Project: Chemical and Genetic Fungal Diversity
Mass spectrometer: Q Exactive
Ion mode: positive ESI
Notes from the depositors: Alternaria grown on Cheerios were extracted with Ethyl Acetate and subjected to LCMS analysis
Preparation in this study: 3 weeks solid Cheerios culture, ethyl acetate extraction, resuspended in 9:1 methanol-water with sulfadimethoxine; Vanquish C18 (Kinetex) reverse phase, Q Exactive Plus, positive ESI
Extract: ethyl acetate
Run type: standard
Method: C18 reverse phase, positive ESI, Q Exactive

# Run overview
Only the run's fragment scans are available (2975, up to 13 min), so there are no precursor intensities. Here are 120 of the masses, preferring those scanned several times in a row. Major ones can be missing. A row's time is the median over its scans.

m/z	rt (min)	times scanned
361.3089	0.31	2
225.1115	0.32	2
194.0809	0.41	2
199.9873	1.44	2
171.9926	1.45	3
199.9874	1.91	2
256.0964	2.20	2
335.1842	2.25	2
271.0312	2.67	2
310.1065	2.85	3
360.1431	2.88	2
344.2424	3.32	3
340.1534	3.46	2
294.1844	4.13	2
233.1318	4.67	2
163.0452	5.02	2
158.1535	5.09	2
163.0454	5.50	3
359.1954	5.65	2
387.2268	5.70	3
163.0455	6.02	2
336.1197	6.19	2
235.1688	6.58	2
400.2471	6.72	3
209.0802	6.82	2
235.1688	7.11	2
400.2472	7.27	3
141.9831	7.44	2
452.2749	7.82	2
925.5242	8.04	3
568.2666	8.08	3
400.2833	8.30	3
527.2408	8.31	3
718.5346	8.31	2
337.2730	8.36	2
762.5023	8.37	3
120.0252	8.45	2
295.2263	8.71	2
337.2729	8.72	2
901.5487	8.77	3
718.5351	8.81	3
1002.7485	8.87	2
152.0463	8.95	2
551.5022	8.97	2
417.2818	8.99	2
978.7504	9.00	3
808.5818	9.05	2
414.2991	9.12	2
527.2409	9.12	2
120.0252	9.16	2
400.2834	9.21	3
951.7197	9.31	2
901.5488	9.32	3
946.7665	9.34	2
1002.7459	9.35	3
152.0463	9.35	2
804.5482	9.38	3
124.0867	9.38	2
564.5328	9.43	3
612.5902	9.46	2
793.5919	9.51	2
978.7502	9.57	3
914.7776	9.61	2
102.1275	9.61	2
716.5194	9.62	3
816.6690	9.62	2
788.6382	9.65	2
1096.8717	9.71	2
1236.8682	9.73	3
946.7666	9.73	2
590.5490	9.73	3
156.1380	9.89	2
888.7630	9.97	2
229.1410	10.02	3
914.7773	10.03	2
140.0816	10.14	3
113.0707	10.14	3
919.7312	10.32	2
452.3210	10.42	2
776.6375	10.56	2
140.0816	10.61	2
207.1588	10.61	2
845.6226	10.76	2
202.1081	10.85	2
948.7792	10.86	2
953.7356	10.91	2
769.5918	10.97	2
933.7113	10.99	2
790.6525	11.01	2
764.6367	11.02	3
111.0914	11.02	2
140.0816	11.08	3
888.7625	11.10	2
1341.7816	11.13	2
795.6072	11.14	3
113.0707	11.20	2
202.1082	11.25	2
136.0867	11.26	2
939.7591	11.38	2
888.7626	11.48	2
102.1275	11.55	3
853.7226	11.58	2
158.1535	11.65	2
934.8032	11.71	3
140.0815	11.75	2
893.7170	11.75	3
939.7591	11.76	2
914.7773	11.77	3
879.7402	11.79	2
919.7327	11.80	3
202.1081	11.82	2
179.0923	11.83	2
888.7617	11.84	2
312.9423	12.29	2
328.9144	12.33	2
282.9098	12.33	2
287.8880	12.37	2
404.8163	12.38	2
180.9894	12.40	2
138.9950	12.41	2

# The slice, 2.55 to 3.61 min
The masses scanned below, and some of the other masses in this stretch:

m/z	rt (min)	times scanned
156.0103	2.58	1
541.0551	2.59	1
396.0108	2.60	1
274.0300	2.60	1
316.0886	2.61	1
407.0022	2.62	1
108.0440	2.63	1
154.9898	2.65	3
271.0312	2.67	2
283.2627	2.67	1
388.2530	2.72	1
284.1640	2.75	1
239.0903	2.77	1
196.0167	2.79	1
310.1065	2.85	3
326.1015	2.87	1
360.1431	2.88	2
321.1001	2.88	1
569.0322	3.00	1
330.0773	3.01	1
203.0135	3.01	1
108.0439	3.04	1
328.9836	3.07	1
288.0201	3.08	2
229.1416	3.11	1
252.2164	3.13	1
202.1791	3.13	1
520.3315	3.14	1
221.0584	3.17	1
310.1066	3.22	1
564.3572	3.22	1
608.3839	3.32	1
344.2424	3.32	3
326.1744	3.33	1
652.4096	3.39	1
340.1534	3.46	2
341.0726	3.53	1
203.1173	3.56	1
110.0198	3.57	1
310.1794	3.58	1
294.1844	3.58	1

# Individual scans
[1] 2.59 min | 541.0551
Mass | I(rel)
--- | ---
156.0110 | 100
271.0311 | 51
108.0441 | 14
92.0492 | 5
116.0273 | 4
Possibly a dimer of the ion at 271.0311. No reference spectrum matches. No confident formula. By mass alone: 108.0441 C6H6NO+, 92.0492 C6H6N+.

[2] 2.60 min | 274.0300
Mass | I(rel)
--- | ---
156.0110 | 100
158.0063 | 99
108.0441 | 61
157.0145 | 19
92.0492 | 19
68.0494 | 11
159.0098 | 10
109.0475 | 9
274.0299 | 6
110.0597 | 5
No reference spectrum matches. No confident formula. By mass alone: 108.0441 C6H6NO+, 92.0492 C6H6N+, 68.0494 C4H6N+.

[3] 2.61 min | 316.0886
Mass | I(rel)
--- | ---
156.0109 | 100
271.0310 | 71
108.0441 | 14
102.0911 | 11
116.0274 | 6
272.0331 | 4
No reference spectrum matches. No confident formula. Precursor loses C2H7N to 271.0310. By mass alone: 108.0441 C6H6NO+, 102.0911 C5H12NO+.

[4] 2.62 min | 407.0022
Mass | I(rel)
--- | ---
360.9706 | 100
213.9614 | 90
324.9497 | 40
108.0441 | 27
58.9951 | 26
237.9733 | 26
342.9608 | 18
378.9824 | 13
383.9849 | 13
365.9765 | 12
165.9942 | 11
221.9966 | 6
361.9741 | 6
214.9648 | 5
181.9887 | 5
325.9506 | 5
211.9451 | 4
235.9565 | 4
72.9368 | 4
Reads as inorganic or metal-containing ion.

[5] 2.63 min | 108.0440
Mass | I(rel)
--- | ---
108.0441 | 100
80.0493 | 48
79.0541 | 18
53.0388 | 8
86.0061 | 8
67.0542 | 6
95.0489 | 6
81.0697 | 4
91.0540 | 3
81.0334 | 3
Composition C6H6NO+; not identified further.
Peaks:
  108.0441: C6H6NO+ (precursor)
  81.0334: C5H5O+
  80.0493: C5H6N+
  53.0388: C4H5+

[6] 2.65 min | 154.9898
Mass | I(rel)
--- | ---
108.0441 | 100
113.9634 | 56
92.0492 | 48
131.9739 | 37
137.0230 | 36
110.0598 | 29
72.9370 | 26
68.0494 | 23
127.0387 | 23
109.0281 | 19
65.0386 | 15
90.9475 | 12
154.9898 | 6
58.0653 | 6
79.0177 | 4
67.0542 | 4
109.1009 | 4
Probably not a sample metabolite as such: iron adduct ion, FeC4H7N2O+. This scan alone may not settle the call.

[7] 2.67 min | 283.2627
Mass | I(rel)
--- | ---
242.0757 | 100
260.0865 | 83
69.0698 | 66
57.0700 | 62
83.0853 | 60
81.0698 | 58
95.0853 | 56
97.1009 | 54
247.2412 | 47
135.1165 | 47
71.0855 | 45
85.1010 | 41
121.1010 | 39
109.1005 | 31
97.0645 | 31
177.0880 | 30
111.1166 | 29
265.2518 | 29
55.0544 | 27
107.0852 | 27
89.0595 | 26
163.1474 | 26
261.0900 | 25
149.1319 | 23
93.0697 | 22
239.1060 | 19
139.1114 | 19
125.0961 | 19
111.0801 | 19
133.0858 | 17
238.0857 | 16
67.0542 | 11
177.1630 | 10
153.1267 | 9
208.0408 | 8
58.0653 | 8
Composition C18H35O2+; not identified further.
Peaks:
  265.2518: C18H33O+
  247.2412: C18H31+
  153.1267: C10H17O+
  149.1319: C11H17+
  139.1114: C9H15O+
  135.1165: C10H15+
  125.0961: C8H13O+
  121.1010: C9H13+
  111.1166: C8H15+
  111.0801: C7H11O+
  109.1005: C8H13+
  107.0852: C8H11+
  97.1009: C7H13+
  97.0645: C6H9O+
  95.0853: C7H11+
  93.0697: C7H9+
  85.1010: C6H13+
  83.0853: C6H11+
  81.0698: C6H9+
  71.0855: C5H11+
  69.0698: C5H9+
  67.0542: C5H7+
  57.0700: C4H9+
  55.0544: C4H7+

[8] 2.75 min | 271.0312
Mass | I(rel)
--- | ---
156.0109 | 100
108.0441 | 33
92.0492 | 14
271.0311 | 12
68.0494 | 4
[M+H]+, C9H10N4O2S2, Cc1nnc(NS(=O)(=O)c2ccc(N)cc2)s1, sulfamethizole [level 2]. Class: Benzenoids / Benzene and substituted derivatives.
Peaks:
  271.0311: C9H11N4O2S2+ (precursor)
  156.0109: C6H6NO2S+ from *S(=O)(=O)c1ccc(N)cc1
  108.0441: C6H6NO+
  92.0492: C6H6N+ from *c1ccc(N)cc1

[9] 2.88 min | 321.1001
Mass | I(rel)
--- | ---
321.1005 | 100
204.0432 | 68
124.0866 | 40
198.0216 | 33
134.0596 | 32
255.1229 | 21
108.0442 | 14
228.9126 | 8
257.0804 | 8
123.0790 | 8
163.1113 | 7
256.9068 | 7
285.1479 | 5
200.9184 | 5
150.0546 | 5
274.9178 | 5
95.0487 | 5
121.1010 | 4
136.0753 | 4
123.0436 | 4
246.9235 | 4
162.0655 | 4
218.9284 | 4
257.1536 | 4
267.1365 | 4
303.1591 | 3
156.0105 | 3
[M+H]+ of C14H16N4O3S. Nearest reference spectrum N4-Acetylsulfamethazine, c1(C)cc(C)nc(NS(=O)(=O)c2ccc(N=C(C)O)cc2)n1; the fit is partial, so an isomer is as likely. (Benzenoids / Benzene and substituted derivatives).
Peaks:
  321.1005: C14H17N4O3S+ (precursor)
  255.1229: C14H15N4O+
  204.0432: C6H10N3O3S+
  198.0216: C8H8NO3S+
  162.0655: C8H8N3O+
  156.0105: C6H6NO2S+
  150.0546: C8H8NO2+
  136.0753: C8H10NO+
  134.0596: C8H8NO+
  124.0866: C6H10N3+
  123.0790: C6H9N3+•

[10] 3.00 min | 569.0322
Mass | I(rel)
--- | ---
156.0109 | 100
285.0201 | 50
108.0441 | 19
Composition C20H19Cl2N8O4S2+; not identified further. Class: Benzene and substituted derivatives.
Peaks:
  108.0441: C6H6NO+

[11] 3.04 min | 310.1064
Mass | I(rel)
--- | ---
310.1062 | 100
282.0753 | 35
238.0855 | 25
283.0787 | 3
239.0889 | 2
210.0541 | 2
Tentative composition C18H16NO4+.
Peaks:
  310.1062: C18H16NO4+ (precursor)
  282.0753: C16H12NO4+
  238.0855: C15H12NO2+
  210.0541: C13H8NO2+

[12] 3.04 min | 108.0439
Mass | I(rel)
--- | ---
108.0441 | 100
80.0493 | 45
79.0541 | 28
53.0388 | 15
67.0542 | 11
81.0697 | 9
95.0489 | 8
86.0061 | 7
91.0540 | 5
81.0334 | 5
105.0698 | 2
Composition C6H6NO+; not identified further. Possibly formed in the source.

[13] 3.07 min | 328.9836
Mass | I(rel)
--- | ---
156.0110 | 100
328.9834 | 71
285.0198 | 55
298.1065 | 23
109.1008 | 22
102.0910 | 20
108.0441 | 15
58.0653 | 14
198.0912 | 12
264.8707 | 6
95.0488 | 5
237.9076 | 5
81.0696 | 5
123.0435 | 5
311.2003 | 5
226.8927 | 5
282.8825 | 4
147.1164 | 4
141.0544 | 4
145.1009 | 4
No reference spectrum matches. No confident formula. By mass alone: 109.1008 C8H13+, 108.0441 C6H6NO+, 102.0910 C5H12NO+, 95.0488 C6H7O+, 81.0696 C6H9+, 58.0653 C3H8N+.

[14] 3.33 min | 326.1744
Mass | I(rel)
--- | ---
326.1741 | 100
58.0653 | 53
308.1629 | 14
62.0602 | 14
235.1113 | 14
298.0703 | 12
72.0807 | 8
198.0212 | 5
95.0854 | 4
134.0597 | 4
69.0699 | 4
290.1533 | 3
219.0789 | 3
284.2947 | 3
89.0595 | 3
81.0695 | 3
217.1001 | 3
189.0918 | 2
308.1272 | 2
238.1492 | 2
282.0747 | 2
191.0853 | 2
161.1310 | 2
Composition C20H24NO3+; not identified further.
Structure candidates, most likely first:
  Acetyldihydrocodeine, COc1ccc2c3c1OC1C(OC(C)=O)CCC4C(C2)N(C)CCC341 as [M+H-H2O]+ (0.07)
  COC1=CC=C2C3CCc4ccc(OC)c5c4C2(CCN3C)C1O5 as [M+H]+ (0.04)
  none of these (0.89)
Peaks:
  326.1741: C20H24NO3+ (precursor)
  308.1629: C20H22NO2+
  290.1533: C20H20NO+
  235.1113: C17H15O+
  217.1001: C17H13+
  191.0853: C15H11+
  134.0597: C8H8NO+
  95.0854: C7H11+
  81.0695: C6H9+
  72.0807: C4H10N+
  69.0699: C5H9+
  62.0602: C2H8NO+
  58.0653: C3H8N+

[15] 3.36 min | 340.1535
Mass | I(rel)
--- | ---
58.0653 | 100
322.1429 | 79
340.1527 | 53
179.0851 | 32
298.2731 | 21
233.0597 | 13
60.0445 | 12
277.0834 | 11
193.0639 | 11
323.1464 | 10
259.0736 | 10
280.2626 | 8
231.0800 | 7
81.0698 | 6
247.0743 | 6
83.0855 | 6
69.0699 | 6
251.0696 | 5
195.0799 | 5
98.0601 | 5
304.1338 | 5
Composition C20H22NO4+; not identified further.
Peaks:
  340.1527: C20H22NO4+ (precursor)
  322.1429: C20H20NO3+
  251.0696: C16H11O3+
  247.0743: C17H11O2+
  231.0800: C17H11O+
  195.0799: C14H11O+
  193.0639: C14H9O+
  179.0851: C14H11+
  98.0601: C5H8NO+
  83.0855: C6H11+
  81.0698: C6H9+
  69.0699: C5H9+
  60.0445: C2H6NO+
  58.0653: C3H8N+

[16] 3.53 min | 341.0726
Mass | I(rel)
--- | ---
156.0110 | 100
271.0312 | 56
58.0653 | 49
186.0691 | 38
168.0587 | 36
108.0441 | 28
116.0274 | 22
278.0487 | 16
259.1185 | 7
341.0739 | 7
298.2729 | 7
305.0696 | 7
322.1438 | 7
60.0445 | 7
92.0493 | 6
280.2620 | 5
Ion C13H17N4O3S2+, likely [M+H]+ of C13H16N4O3S2; structure open. Class: Benzene and substituted derivatives.
Peaks:
  341.0739: C13H17N4O3S2+ (precursor)
  305.0696: C13H13N4O3S+
  278.0487: C8H14N4O3S2+•
  271.0312: C9H11N4O2S2+
  259.1185: C13H15N4O2+
  186.0691: C7H12N3OS+
  168.0587: C7H10N3S+
  156.0110: C6H6NO2S+
  116.0274: C3H6N3S+
  108.0441: C6H6NO+
  92.0493: C6H6N+
  60.0445: C2H6NO+
  58.0653: C3H8N+

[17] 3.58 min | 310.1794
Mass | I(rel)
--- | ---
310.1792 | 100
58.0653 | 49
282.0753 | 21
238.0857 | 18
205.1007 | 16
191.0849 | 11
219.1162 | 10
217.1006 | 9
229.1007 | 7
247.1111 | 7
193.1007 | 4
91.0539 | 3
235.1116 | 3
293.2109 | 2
Composition C20H24NO2+; not identified further.
Peaks:
  310.1792: C20H24NO2+ (precursor)
  247.1111: C18H15O+
  238.0857: C15H12NO2+
  235.1116: C17H15O+
  229.1007: C18H13+
  219.1162: C17H15+
  217.1006: C17H13+
  205.1007: C16H13+
  193.1007: C15H13+
  191.0849: C15H11+
  91.0539: C7H7+
  58.0653: C3H8N+

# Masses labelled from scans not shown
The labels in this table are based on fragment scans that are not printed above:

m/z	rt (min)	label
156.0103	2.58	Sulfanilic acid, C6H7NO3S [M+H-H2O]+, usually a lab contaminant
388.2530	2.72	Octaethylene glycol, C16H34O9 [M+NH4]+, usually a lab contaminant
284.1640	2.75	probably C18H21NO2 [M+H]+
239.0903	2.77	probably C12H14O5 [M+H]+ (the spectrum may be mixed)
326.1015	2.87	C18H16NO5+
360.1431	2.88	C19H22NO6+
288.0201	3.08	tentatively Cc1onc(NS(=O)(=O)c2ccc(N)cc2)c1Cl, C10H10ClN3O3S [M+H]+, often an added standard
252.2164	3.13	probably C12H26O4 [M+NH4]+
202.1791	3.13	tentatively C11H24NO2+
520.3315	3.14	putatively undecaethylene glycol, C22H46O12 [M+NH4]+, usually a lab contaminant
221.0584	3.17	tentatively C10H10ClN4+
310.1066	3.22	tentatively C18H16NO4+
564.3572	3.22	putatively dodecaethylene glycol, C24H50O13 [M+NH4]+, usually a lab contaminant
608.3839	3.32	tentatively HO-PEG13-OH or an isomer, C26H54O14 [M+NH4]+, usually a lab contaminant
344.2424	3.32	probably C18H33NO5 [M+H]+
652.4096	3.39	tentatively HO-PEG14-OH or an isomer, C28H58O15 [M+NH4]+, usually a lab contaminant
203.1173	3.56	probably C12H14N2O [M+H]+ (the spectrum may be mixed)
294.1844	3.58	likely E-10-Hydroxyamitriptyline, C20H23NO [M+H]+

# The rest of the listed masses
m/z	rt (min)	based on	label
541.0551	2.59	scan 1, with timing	probably [2M+H]+ of the molecule that gives 271.0312 (putatively sulfamethizole), often an added standard
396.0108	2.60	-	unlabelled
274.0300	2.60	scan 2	unlabelled
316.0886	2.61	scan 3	unlabelled
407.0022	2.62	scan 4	probably an inorganic or metal-containing ion
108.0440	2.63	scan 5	C6H6NO+
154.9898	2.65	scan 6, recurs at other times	probably an iron adduct ion (perhaps background, or a peak's tail)
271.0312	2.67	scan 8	putatively sulfamethizole, C9H10N4O2S2 [M+H]+, often an added standard
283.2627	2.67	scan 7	C18H35O2+
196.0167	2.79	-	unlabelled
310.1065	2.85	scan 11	tentatively C18H16NO4+
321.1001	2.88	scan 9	tentatively N4-Acetylsulfamethazine or an isomer, C14H16N4O3S [M+H]+
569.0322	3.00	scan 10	C20H19Cl2N8O4S2+
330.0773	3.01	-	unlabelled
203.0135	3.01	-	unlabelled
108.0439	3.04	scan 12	probably C6H6NO+
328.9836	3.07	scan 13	unlabelled
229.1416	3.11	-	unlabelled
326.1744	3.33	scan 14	C20H24NO3+
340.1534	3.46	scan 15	C20H22NO4+
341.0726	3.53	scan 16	probably C13H16N4O3S2 [M+H]+
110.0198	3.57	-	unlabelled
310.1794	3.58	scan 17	C20H24NO2+

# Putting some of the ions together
- At 2.67 min, 2 masses probably come from one molecule, putatively sulfamethizole (C9H10N4O2S2), often an added standard: 271.0312 [M+H]+ and 541.0551 [2M+H]+.